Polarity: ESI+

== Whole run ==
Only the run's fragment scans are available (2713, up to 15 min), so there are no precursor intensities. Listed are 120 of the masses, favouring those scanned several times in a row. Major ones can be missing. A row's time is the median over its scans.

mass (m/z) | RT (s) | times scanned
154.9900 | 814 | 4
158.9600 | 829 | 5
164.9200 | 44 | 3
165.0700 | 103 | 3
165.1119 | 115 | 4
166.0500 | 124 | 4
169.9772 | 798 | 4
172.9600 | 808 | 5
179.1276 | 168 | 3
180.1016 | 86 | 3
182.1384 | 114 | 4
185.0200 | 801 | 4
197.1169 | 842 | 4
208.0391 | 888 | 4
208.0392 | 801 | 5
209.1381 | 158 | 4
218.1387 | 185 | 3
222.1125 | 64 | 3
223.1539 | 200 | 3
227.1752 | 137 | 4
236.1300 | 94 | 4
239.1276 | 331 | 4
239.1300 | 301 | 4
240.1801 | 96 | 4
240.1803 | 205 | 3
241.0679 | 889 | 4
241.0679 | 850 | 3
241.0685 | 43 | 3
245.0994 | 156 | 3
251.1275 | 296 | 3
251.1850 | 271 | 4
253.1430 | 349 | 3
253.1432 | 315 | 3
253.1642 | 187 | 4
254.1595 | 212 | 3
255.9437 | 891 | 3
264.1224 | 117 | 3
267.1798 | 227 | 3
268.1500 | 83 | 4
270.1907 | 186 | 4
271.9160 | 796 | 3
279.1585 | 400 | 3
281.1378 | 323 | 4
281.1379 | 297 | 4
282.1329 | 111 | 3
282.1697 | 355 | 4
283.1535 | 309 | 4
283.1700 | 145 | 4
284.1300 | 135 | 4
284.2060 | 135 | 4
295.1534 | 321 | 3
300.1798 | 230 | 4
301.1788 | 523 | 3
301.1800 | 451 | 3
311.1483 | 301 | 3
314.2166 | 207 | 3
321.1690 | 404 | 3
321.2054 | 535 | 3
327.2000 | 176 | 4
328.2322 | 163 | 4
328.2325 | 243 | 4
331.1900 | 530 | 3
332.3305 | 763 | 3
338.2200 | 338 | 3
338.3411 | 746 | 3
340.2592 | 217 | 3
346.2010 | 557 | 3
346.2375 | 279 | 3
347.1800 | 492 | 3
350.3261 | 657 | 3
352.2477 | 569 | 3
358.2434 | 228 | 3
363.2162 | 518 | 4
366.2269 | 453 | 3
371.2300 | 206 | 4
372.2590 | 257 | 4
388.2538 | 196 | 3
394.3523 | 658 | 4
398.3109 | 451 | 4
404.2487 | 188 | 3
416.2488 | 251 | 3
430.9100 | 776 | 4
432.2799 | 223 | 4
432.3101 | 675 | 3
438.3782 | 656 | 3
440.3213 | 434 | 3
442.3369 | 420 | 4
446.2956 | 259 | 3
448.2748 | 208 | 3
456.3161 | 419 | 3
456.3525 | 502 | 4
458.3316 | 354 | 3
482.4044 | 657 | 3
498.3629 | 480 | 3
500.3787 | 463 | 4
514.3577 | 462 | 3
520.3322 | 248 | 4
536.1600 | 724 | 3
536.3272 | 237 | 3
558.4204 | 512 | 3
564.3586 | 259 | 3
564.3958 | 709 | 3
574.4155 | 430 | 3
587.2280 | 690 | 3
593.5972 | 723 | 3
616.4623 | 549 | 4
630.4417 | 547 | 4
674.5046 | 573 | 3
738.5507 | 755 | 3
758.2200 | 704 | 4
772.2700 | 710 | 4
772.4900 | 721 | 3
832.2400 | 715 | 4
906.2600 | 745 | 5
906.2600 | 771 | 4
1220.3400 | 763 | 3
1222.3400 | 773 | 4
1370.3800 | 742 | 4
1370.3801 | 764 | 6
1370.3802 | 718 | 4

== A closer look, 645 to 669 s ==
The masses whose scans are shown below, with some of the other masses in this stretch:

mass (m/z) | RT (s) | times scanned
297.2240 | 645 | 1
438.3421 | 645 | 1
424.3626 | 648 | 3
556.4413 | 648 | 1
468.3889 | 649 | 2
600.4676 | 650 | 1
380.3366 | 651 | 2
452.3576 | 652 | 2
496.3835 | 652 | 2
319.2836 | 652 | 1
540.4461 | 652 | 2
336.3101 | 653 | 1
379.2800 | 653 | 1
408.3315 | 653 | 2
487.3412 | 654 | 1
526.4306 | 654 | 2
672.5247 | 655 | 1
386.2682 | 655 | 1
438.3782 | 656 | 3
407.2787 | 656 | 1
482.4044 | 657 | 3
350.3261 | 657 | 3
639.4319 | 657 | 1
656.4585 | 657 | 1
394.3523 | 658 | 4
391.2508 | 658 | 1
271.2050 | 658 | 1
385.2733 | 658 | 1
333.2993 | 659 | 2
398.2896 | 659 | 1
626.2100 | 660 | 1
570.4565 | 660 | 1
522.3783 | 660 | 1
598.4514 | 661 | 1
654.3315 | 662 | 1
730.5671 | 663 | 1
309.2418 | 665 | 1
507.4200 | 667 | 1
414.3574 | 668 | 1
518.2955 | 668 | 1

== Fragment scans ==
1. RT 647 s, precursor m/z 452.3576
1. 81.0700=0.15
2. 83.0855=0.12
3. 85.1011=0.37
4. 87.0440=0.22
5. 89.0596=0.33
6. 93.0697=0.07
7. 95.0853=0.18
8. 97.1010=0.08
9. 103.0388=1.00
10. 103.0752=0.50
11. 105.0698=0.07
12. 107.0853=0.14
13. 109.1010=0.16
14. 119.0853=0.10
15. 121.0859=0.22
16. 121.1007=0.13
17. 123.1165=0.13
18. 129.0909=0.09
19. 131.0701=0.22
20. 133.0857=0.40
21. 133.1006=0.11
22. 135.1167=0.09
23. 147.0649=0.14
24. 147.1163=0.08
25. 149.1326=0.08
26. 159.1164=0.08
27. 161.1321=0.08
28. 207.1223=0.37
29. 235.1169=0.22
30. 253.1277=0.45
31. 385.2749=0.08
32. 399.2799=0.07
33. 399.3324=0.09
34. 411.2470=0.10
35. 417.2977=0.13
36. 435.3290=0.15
C23H50NO7+; most likely C23H46O7 as [M+NH4]+. No structure assigned. (p = 0.95).
Possible structures for C23H46O7 [M+NH4]+ (probability): CCCCCCCCCCCCCOC(=O)COCCOCCOCCOCCO 42%; CCCCCCCCCCCCCOCCOCCOCCOCCOCC(=O)O 5%; none of these 53%
Peak formulas, by exact mass: 435.3290 C23H47O7+ loss of NH3; 253.1277 C10H21O7+; 235.1169 C10H19O6+; 207.1223 C9H19O5+; 161.1321 C12H17+; 149.1326 C11H17+; 147.1163 C11H15+; 147.0649 C6H11O4+; 135.1167 C10H15+; 131.0701 C6H11O3+; 129.0909 C7H13O2+; 123.1165 C9H15+; 119.0853 C9H11+; 109.1010 C8H13+; 107.0853 C8H11+; 105.0698 C8H9+; 103.0752 C5H11O2+; 103.0388 C4H7O3+; 97.1010 C7H13+; 95.0853 C7H11+; 93.0697 C7H9+; 89.0596 C4H9O2+; 87.0440 C4H7O2+; 85.1011 C6H13+; 83.0855 C6H11+; 81.0700 C6H9+

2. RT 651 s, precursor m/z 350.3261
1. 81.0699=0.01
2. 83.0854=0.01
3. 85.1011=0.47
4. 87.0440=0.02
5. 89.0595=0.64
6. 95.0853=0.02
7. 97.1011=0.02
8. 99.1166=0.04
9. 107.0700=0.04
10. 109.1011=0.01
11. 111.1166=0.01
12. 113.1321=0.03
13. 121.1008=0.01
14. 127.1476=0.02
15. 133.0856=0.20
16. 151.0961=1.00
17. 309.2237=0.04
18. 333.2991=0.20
Tentatively 2-[2-(2-tridecoxyethoxy)ethoxy]ethanol, CCCCCCCCCCCCCOCCOCCOCCO or a related isomer (C19H40O4, [M+NH4]+). (p = 0.57).
Peak formulas, by exact mass: 333.2991 C19H41O4+ loss of NH3; 151.0961 C6H15O4+; 107.0700 C4H11O3+; 85.1011 C6H13+

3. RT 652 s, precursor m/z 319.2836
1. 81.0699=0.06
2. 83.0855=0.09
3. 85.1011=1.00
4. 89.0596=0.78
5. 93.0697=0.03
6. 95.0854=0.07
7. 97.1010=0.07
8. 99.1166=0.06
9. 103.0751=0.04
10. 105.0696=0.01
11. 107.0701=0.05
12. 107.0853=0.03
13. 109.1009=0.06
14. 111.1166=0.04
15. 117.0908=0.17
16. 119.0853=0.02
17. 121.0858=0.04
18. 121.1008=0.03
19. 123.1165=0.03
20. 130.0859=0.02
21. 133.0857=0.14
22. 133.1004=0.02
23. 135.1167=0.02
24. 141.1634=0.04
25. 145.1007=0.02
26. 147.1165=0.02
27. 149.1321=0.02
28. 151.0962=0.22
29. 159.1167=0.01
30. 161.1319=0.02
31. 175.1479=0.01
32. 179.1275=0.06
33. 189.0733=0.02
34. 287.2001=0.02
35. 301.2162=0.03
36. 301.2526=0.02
C18H39O4+; most likely C18H38O4 as [M+H]+. No structure assigned. (p = 0.97). Class: Organooxygen compounds.
Possible structures for C18H38O4 [M+H]+ (probability): Triethylene Glycol Monododecyl Ether, CCCCCCCCCCCCOCCOCCOCCO 18%; 2-[2-[2-(3-methylundecoxy)ethoxy]ethoxy]ethanol, CCCCCCCCC(C)CCOCCOCCOCCO 4%; none of these 78%
Peak formulas, by exact mass: 179.1275 C8H19O4+; 151.0962 C6H15O4+; 141.1634 C10H21+; 117.0908 C6H13O2+; 109.1009 C8H13+; 107.0701 C4H11O3+; 99.1166 C7H15+; 97.1010 C7H13+; 95.0854 C7H11+; 85.1011 C6H13+; 83.0855 C6H11+; 81.0699 C6H9+

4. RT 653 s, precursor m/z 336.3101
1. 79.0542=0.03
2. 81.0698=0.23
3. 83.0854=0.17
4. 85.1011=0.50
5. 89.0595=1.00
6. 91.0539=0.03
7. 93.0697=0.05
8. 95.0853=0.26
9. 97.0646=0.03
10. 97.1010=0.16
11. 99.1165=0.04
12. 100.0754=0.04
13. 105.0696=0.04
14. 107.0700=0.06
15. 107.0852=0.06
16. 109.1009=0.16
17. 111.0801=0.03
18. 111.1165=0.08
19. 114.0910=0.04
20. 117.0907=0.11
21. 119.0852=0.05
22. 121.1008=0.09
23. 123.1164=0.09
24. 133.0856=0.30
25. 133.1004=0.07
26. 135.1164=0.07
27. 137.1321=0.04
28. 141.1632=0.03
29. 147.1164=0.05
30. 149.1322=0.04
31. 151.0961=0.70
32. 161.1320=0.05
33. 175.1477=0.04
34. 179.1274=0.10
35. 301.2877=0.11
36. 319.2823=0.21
Appears at about the same time as scan 3, and the two masses fit one molecule, C18H38O4, as [M+H]+ there and [M+NH4]+ here. [M+NH4]+ of C18H38O4; probably Triethylene Glycol Monododecyl Ether, CCCCCCCCCCCCOCCOCCOCCO or a near isomer. (p = 0.78).
Peak formulas, by exact mass: 319.2823 C18H39O4+ loss of NH3; 179.1274 C8H19O4+; 161.1320 C12H17+; 151.0961 C6H15O4+; 149.1322 C11H17+; 147.1164 C11H15+; 137.1321 C10H17+; 135.1164 C10H15+; 123.1164 C9H15+; 119.0852 C9H11+; 117.0907 C6H13O2+; 111.1165 C8H15+; 109.1009 C8H13+; 107.0852 C8H11+; 107.0700 C4H11O3+; 99.1165 C7H15+; 97.1010 C7H13+; 95.0853 C7H11+; 93.0697 C7H9+; 85.1011 C6H13+; 83.0854 C6H11+; 81.0698 C6H9+

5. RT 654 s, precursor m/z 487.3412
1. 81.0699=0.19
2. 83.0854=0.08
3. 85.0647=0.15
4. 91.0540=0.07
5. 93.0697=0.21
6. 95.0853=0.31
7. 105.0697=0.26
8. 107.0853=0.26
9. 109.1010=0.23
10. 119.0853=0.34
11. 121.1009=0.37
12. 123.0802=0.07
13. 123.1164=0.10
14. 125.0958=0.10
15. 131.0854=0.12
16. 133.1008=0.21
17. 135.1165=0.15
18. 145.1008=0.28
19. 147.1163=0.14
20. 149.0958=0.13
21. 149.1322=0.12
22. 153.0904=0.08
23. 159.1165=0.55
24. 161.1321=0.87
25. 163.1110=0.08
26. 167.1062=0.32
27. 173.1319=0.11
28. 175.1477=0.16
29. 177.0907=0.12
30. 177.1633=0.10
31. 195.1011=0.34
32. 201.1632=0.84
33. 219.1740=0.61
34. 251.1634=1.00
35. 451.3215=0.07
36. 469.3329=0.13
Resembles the [M+H-H2O]+ spectrum of Asiatic Acid (CC1CCC2(C(=O)O)CCC3(C)C(=CCC4C5(C)CC(O)C(O)C(C)(CO)C5CCC43C)C2C1C, m/z 471.3469); the precursor differs by +O. (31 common, 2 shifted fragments) That gives C30H47O5+. Treat the relationship as a lead only.
Peak formulas, by exact mass: 251.1634 C15H23O3+; 219.1740 C15H23O+; 201.1632 C15H21+; 195.1011 C11H15O3+; 177.0907 C11H13O2+; 167.1062 C10H15O2+; 163.1110 C11H15O+; 161.1321 C12H17+; 153.0904 C9H13O2+; 149.1322 C11H17+; 149.0958 C10H13O+; 147.1163 C11H15+; 135.1165 C10H15+; 131.0854 C10H11+; 125.0958 C8H13O+; 123.1164 C9H15+; 123.0802 C8H11O+; 119.0853 C9H11+; 109.1010 C8H13+; 107.0853 C8H11+; 105.0697 C8H9+; 95.0853 C7H11+; 93.0697 C7H9+; 91.0540 C7H7+; 81.0699 C6H9+

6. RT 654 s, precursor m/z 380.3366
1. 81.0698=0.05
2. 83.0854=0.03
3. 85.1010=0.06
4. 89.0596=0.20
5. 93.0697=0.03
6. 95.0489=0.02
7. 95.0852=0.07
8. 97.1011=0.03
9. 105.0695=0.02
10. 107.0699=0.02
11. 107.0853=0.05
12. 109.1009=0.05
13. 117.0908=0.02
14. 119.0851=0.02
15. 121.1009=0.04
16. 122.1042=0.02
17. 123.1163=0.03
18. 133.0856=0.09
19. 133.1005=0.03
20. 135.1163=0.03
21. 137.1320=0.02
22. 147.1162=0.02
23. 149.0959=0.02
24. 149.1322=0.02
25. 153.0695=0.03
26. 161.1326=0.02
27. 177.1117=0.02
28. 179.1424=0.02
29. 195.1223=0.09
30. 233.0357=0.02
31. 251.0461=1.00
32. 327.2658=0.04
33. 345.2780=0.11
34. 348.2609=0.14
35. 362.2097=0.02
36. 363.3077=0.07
The ion is C20H46NO5+. Much of the strong signal is not assigned to this ion.

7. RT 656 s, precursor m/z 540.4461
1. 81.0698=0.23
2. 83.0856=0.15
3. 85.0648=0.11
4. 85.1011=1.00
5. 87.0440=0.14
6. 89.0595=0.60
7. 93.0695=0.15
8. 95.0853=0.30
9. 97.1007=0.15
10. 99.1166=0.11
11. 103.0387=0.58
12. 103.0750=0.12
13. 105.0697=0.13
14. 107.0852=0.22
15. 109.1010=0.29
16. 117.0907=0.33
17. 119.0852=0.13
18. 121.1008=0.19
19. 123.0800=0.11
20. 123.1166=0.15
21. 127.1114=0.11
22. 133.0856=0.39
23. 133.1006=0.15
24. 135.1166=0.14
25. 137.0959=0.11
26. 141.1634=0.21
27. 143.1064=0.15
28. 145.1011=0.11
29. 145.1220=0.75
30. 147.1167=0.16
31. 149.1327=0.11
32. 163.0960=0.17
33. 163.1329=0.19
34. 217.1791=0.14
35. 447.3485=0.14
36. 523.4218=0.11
C28H62NO8+; most likely C28H58O8 as [M+NH4]+. No structure assigned. (p = 0.77).
Peak formulas, by exact mass: 217.1791 C12H25O3+; 163.1329 C8H19O3+; 163.0960 C7H15O4+; 149.1327 C11H17+; 147.1167 C11H15+; 145.1220 C8H17O2+; 143.1064 C8H15O2+; 141.1634 C10H21+; 137.0959 C9H13O+; 135.1166 C10H15+; 127.1114 C8H15O+; 123.1166 C9H15+; 123.0800 C8H11O+; 119.0852 C9H11+; 117.0907 C6H13O2+; 109.1010 C8H13+; 107.0852 C8H11+; 105.0697 C8H9+; 103.0750 C5H11O2+; 103.0387 C4H7O3+; 99.1166 C7H15+; 97.1007 C7H13+; 95.0853 C7H11+; 93.0695 C7H9+; 87.0440 C4H7O2+; 85.1011 C6H13+; 85.0648 C5H9O+; 83.0856 C6H11+; 81.0698 C6H9+

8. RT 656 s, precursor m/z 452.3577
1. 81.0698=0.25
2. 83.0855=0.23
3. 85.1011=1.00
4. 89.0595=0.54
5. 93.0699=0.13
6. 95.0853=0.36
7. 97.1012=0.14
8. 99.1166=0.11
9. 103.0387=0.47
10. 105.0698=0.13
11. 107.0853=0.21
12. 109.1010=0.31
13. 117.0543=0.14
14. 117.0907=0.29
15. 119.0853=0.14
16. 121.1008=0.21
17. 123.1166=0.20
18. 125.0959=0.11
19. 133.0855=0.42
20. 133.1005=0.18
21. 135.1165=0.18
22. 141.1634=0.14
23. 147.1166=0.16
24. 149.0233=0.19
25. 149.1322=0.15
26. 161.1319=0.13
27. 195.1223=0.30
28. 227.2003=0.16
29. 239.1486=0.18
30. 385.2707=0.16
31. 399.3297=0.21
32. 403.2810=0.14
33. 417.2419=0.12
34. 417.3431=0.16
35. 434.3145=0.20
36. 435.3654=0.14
C23H50NO7+; most likely C23H46O7 as [M+NH4]+. No structure assigned. This scan alone may not settle the call. (p = 0.86).
Possible structures for C23H46O7 [M+NH4]+ (probability): CCCCCCCCCCCCCOC(=O)COCCOCCOCCOCCO 34%; CCCCCCCCCCCCCOCCOCCOCCOCCOCC(=O)O 4%; none of these 62%
Peak formulas, by exact mass: 239.1486 C10H23O6+; 227.2003 C14H27O2+; 195.1223 C8H19O5+; 161.1319 C12H17+; 149.1322 C11H17+; 147.1166 C11H15+; 141.1634 C10H21+; 135.1165 C10H15+; 125.0959 C8H13O+; 123.1166 C9H15+; 119.0853 C9H11+; 117.0907 C6H13O2+; 117.0543 C5H9O3+; 109.1010 C8H13+; 107.0853 C8H11+; 105.0698 C8H9+; 103.0387 C4H7O3+; 99.1166 C7H15+; 97.1012 C7H13+; 95.0853 C7H11+; 93.0699 C7H9+; 89.0595 C4H9O2+; 85.1011 C6H13+; 83.0855 C6H11+; 81.0698 C6H9+

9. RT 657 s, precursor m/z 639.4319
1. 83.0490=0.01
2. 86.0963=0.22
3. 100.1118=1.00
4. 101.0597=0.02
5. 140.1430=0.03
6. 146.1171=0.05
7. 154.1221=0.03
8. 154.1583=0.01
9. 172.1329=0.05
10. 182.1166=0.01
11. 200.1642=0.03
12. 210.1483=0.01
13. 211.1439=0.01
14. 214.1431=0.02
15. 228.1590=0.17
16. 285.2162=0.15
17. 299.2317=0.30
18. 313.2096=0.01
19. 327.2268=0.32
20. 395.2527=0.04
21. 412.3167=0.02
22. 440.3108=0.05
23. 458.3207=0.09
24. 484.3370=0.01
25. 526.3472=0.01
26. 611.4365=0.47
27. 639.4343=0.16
C33H59N4O8+; most likely C33H58N4O8 as [M+H]+. No structure assigned. (p = 1.00). Class: Peptidomimetics.
Peak formulas, by exact mass: 639.4343 precursor; 611.4365 C32H59N4O7+ loss of CO; 458.3207 C23H44N3O6+; 440.3108 C23H42N3O5+; 327.2268 C17H31N2O4+; 299.2317 C16H31N2O3+; 285.2162 C15H29N2O3+; 228.1590 C12H22NO3+; 172.1329 C9H18NO2+; 146.1171 C7H16NO2+; 100.1118 C6H14N+; 86.0963 C5H12N+

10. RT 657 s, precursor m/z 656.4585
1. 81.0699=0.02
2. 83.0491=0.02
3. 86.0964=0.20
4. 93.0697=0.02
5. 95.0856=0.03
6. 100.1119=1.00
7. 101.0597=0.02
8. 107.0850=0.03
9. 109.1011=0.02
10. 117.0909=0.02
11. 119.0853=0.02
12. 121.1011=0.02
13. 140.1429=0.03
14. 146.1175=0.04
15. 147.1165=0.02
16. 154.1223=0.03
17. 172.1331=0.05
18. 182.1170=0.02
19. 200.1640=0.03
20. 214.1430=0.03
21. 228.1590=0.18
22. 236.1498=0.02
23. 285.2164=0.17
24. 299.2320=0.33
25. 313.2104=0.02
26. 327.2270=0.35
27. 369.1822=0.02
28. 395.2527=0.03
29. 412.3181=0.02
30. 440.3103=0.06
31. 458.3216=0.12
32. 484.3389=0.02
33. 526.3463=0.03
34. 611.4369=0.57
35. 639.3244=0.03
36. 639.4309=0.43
Appears at about the same time as scan 9, and together they fit one molecule, C33H58N4O8, as [M+H]+ there and [M+NH4]+ here. That would make the ion C33H62N5O8+.
Possible structures for C33H58N4O8 [M+NH4]+ (probability): CC(C)CC1NC(=O)C(C(C)C)NC(=O)CC(C)COC(=O)C(CC(C)C)N(C)C(=O)C(C(C)C)NC(=O)C(C(C)C)OC1=O 16%; Sporidesmolide-I, CC(C)CC1N=C(O)C(C(C)C)N=C(O)C(C(C)C)OC(=O)C(CC(C)C)N(C)C(=O)C(C(C)C)N=C(O)C(C(C)C)OC1=O 7%; none of these 77%
Peak formulas, by exact mass: 639.4309 C33H59N4O8+ loss of NH3; 611.4369 C32H59N4O7+ loss of CH3NO; 458.3216 C23H44N3O6+; 440.3103 C23H42N3O5+; 327.2270 C17H31N2O4+; 299.2320 C16H31N2O3+; 285.2164 C15H29N2O3+; 228.1590 C12H22NO3+; 172.1331 C9H18NO2+; 100.1119 C6H14N+; 86.0964 C5H12N+

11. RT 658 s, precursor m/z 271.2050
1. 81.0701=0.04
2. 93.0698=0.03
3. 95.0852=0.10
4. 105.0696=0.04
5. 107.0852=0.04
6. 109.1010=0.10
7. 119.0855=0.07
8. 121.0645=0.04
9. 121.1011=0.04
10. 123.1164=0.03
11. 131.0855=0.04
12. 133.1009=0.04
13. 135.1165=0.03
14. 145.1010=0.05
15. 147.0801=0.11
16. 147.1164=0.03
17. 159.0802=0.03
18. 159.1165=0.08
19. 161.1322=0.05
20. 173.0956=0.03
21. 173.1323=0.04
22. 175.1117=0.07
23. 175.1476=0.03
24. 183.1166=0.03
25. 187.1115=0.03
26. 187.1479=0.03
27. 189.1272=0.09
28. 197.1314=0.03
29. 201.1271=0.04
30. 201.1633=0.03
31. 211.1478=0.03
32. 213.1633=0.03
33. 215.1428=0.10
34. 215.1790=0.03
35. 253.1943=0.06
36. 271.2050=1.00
The ion is C19H27O+. (p = 1.00).
Peak formulas, by exact mass: 271.2050 precursor; 253.1943 C19H25+ loss of H2O; 215.1790 C16H23+ loss of C3H4O; 215.1428 C15H19O+ loss of C4H8; 213.1633 C16H21+ loss of C3H6O; 211.1478 C16H19+ loss of C3H8O; 201.1633 C15H21+ loss of C4H6O; 201.1271 C14H17O+ loss of C5H10; 197.1314 C15H17+ loss of C4H10O; 189.1272 C13H17O+ loss of C6H10; 187.1479 C14H19+ loss of C5H8O; 187.1115 C13H15O+ loss of C6H12; 183.1166 C14H15+ loss of C5H12O; 175.1476 C13H19+ loss of C6H8O; 175.1117 C12H15O+ loss of C7H12; 173.1323 C13H17+ loss of C6H10O; 173.0956 C12H13O+ loss of C7H14; 161.1322 C12H17+; 159.0802 C11H11O+; 147.1164 C11H15+; 147.0801 C10H11O+; 135.1165 C10H15+; 131.0855 C10H11+; 123.1164 C9H15+; 121.0645 C8H9O+; 119.0855 C9H11+; 109.1010 C8H13+; 107.0852 C8H11+; 105.0696 C8H9+; 95.0852 C7H11+; 93.0698 C7H9+; 81.0701 C6H9+

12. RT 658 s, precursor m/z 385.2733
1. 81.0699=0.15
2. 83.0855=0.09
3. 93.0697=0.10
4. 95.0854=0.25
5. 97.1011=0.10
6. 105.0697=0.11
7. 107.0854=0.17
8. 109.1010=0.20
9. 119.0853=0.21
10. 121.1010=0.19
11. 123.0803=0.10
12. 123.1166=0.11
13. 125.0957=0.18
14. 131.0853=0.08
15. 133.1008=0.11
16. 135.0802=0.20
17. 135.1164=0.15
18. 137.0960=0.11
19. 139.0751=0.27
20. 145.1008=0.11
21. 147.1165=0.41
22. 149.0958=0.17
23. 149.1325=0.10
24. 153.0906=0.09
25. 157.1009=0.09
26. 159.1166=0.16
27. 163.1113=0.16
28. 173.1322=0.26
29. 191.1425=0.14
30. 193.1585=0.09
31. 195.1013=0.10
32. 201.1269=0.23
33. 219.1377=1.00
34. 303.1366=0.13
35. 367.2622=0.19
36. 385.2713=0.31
The ion is C25H37O3+. (p = 1.00).
Peak formulas, by exact mass: 385.2713 precursor; 367.2622 C25H35O2+ loss of H2O; 219.1377 C14H19O2+; 201.1269 C14H17O+; 195.1013 C11H15O3+; 193.1585 C13H21O+; 191.1425 C13H19O+; 173.1322 C13H17+; 163.1113 C11H15O+; 157.1009 C12H13+; 153.0906 C9H13O2+; 149.1325 C11H17+; 149.0958 C10H13O+; 147.1165 C11H15+; 139.0751 C8H11O2+; 137.0960 C9H13O+; 135.1164 C10H15+; 135.0802 C9H11O+; 131.0853 C10H11+; 125.0957 C8H13O+; 123.1166 C9H15+; 123.0803 C8H11O+; 119.0853 C9H11+; 109.1010 C8H13+; 107.0854 C8H11+; 105.0697 C8H9+; 97.1011 C7H13+; 95.0854 C7H11+; 93.0697 C7H9+; 83.0855 C6H11+; 81.0699 C6H9+

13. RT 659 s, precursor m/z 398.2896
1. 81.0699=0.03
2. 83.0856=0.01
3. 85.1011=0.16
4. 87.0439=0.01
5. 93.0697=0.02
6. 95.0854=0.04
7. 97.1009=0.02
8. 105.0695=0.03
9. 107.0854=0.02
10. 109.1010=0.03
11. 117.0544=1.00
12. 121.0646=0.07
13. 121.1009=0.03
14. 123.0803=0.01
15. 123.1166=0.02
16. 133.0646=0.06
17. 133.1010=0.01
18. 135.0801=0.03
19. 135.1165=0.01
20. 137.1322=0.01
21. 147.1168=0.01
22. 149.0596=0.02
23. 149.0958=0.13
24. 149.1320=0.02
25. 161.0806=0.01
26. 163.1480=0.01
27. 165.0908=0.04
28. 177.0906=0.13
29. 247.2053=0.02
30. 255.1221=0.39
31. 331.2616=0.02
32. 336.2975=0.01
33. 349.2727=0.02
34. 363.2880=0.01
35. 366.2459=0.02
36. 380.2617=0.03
The ion is C22H40NO5+. (p = 1.00).
Peak formulas, by exact mass: 255.1221 C13H19O5+; 177.0906 C11H13O2+; 149.0958 C10H13O+; 133.0646 C9H9O+; 121.0646 C8H9O+; 117.0544 C5H9O3+; 85.1011 C6H13+

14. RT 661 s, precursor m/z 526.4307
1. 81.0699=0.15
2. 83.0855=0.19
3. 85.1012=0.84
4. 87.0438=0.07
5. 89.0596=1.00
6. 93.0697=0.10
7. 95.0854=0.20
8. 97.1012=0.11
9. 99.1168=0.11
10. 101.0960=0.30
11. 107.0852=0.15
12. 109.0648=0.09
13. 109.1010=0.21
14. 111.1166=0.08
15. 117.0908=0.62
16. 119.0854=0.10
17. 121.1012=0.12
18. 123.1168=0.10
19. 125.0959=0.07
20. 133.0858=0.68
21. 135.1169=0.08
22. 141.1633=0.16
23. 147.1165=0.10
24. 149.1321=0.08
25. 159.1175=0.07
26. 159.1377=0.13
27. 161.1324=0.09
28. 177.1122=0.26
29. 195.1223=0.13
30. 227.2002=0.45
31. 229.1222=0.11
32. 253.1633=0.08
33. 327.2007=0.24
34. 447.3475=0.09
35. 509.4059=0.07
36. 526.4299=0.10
Ion formula probably C27H60NO8+. (p = 0.60).
Peak formulas, by exact mass: 526.4299 precursor; 327.2007 C14H31O8+; 253.1633 C11H25O6+; 227.2002 C14H27O2+; 195.1223 C8H19O5+; 161.1324 C12H17+; 159.1377 C9H19O2+; 149.1321 C11H17+; 147.1165 C11H15+; 141.1633 C10H21+; 135.1169 C10H15+; 125.0959 C8H13O+; 123.1168 C9H15+; 119.0854 C9H11+; 117.0908 C6H13O2+; 111.1166 C8H15+; 109.1010 C8H13+; 109.0648 C7H9O+; 107.0852 C8H11+; 101.0960 C6H13O+; 99.1168 C7H15+; 97.1012 C7H13+; 95.0854 C7H11+; 93.0697 C7H9+; 87.0438 C4H7O2+; 85.1012 C6H13+; 83.0855 C6H11+; 81.0699 C6H9+

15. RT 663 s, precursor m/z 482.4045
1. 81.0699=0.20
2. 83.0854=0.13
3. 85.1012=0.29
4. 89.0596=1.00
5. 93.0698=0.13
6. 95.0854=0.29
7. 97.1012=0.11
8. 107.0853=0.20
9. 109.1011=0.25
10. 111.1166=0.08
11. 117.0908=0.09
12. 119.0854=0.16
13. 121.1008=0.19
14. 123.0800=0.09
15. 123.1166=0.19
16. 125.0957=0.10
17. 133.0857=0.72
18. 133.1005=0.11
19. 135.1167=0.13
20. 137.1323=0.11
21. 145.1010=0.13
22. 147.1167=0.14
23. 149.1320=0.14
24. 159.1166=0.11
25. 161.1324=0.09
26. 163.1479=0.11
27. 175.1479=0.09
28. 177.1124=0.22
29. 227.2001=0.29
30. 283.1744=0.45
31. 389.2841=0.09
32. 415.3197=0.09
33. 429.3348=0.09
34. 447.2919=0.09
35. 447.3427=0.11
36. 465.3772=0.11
C25H56NO7+; most likely C25H52O7 as [M+NH4]+. No structure assigned. This scan alone may not settle the call. (p = 0.92).
Peak formulas, by exact mass: 465.3772 C25H53O7+ loss of NH3; 283.1744 C12H27O7+; 227.2001 C14H27O2+; 175.1479 C13H19+; 163.1479 C12H19+; 161.1324 C12H17+; 149.1320 C11H17+; 147.1167 C11H15+; 137.1323 C10H17+; 135.1167 C10H15+; 125.0957 C8H13O+; 123.1166 C9H15+; 123.0800 C8H11O+; 119.0854 C9H11+; 117.0908 C6H13O2+; 111.1166 C8H15+; 109.1011 C8H13+; 107.0853 C8H11+; 97.1012 C7H13+; 95.0854 C7H11+; 93.0698 C7H9+; 85.1012 C6H13+; 83.0854 C6H11+; 81.0699 C6H9+

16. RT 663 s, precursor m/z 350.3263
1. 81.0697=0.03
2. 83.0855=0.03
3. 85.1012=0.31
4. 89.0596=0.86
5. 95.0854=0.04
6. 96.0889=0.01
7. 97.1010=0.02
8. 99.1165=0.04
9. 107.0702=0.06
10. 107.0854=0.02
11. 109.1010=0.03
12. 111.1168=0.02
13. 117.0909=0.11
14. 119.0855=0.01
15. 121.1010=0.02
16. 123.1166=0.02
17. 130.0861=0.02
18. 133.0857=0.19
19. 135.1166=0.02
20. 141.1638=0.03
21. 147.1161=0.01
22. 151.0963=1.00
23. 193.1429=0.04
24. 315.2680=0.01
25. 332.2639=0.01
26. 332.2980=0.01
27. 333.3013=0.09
Tentatively 2-[2-(2-tridecoxyethoxy)ethoxy]ethanol, CCCCCCCCCCCCCOCCOCCOCCO or a related isomer (C19H40O4, [M+NH4]+). (p = 0.57).
Peak formulas, by exact mass: 193.1429 C9H21O4+; 151.0963 C6H15O4+; 117.0909 C6H13O2+; 107.0702 C4H11O3+; 85.1012 C6H13+

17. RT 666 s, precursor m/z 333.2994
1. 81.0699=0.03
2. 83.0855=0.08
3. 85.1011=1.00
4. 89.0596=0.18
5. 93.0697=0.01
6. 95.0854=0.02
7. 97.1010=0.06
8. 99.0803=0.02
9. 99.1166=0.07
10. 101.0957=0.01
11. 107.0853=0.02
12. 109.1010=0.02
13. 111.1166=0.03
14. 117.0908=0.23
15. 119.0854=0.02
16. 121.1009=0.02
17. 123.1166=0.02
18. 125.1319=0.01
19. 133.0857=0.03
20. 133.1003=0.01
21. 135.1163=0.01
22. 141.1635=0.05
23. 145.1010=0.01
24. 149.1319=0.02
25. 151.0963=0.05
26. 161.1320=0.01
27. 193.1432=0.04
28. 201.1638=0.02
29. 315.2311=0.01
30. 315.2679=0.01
This mass peaks at the same time as that of scan 2, and the two masses fit one molecule, C19H40O4, as [M+NH4]+ there and [M+H]+ here. The ion is then C19H41O4+.
Possible structures for C19H40O4 [M+H]+ (probability): 1-[1-(1-decoxypropan-2-yloxy)propan-2-yloxy]propan-2-ol, CCCCCCCCCCOCC(C)OCC(C)OCC(C)O 26%; 2-[2-(2-tridecoxyethoxy)ethoxy]ethanol, CCCCCCCCCCCCCOCCOCCOCCO 11%; CC(CO)OCC(C)OCC(C)OC(C)(C)C(C)CC(C)(C)C 3%; none of these 60%
Peak formulas, by exact mass: 193.1432 C9H21O4+; 151.0963 C6H15O4+; 141.1635 C10H21+; 117.0908 C6H13O2+; 99.1166 C7H15+; 97.1010 C7H13+; 85.1011 C6H13+; 83.0855 C6H11+

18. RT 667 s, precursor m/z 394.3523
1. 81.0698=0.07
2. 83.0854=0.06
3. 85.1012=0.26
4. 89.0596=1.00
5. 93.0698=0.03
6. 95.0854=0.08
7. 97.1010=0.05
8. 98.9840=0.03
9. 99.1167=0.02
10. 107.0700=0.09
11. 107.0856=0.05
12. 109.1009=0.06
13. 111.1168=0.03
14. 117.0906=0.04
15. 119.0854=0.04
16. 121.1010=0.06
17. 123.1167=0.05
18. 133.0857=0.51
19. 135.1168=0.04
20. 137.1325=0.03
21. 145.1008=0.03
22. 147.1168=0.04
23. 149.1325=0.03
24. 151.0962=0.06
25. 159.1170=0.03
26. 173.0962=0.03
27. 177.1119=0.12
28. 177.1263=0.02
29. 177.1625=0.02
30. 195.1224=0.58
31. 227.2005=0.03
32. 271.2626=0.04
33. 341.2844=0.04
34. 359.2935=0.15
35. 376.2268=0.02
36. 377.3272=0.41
C21H48NO5+; most likely C21H44O5 as [M+NH4]+. No structure assigned. (p = 0.89). Class: Organooxygen compounds.
Possible structures for C21H44O5 [M+NH4]+ (probability): 2-[2-[2-(2-tridecoxyethoxy)ethoxy]ethoxy]ethanol, CCCCCCCCCCCCCOCCOCCOCCOCCO 13%; 2-[2-[2-(2-tridecan-7-yloxyethoxy)ethoxy]ethoxy]ethanol, CCCCCCC(CCCCCC)OCCOCCOCCOCCO 6%; CCCCCCCCCCCC(C)OCCOCCOCCOCCO (in silico) 4%; none of these 77%
Peak formulas, by exact mass: 195.1224 C8H19O5+; 151.0962 C6H15O4+; 135.1168 C10H15+; 123.1167 C9H15+; 117.0906 C6H13O2+; 109.1009 C8H13+; 107.0856 C8H11+; 107.0700 C4H11O3+; 97.1010 C7H13+; 95.0854 C7H11+; 85.1012 C6H13+; 83.0854 C6H11+; 81.0698 C6H9+

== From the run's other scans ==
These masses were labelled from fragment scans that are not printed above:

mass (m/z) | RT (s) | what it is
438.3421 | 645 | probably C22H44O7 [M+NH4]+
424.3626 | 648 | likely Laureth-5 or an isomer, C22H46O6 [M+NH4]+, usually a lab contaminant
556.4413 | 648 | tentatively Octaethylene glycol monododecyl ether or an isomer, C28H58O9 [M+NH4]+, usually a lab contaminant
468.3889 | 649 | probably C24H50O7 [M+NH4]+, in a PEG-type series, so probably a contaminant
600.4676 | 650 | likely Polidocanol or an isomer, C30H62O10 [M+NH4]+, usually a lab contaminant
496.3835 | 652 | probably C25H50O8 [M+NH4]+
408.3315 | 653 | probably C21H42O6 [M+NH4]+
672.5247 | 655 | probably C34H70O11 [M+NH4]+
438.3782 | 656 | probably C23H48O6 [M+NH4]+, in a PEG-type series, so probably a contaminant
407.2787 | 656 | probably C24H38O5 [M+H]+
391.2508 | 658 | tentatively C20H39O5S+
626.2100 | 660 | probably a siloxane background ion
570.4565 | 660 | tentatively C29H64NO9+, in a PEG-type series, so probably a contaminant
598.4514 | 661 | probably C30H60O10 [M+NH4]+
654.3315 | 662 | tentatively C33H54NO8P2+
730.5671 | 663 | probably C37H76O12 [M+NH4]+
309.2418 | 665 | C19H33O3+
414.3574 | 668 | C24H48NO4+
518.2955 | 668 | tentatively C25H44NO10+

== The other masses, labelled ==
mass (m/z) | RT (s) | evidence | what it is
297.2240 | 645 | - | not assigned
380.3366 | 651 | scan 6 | probably C20H46NO5+ (the spectrum may be mixed), in a PEG-type series, so probably a contaminant
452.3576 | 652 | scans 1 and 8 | probably C23H46O7 [M+NH4]+
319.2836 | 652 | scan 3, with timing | probably [M+H]+ of the molecule that gives 336.3101 (likely Triethylene Glycol Monododecyl Ether or an isomer), usually a lab contaminant
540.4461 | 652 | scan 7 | probably C28H58O8 [M+NH4]+, in a PEG-type series, so probably a contaminant
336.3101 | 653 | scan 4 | likely Triethylene Glycol Monododecyl Ether or an isomer, C18H38O4 [M+NH4]+, usually a lab contaminant
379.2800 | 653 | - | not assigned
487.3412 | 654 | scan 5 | C30H47O5+
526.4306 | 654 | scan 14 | tentatively C27H60NO8+, in a PEG-type series, so probably a contaminant
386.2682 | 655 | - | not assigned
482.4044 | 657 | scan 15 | probably C25H52O7 [M+NH4]+, in a PEG-type series, so probably a contaminant
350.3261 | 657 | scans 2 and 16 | tentatively 2-[2-(2-tridecoxyethoxy)ethoxy]ethanol or an isomer, C19H40O4 [M+NH4]+, usually a lab contaminant
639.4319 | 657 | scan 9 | probably C33H58N4O8 [M+H]+
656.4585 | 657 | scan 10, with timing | probably [M+NH4]+ of the molecule that gives 639.4319 (C33H58N4O8)
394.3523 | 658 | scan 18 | probably C21H44O5 [M+NH4]+, in a PEG-type series, so probably a contaminant
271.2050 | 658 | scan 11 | C19H27O+
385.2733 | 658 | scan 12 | C25H37O3+
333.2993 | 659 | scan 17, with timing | probably [M+H]+ of the molecule that gives 350.3261 (tentatively 2-[2-(2-tridecoxyethoxy)ethoxy]ethanol or an isomer), usually a lab contaminant
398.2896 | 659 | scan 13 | C22H40NO5+
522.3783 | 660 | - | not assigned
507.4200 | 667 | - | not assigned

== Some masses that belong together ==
- At 653 s, 2 masses probably come from one molecule, likely Triethylene Glycol Monododecyl Ether or an isomer (C18H38O4), usually a lab contaminant: 336.3101 [M+NH4]+ and 319.2836 [M+H]+.
- At 657 s, 2 masses probably come from one molecule, tentatively 2-[2-(2-tridecoxyethoxy)ethoxy]ethanol or an isomer (C19H40O4), usually a lab contaminant: 350.3261 [M+NH4]+ and 333.2993 [M+H]+.
- At 657 s, 2 masses probably come from one molecule, C33H58N4O8: 639.4319 [M+H]+ and 656.4585 [M+NH4]+.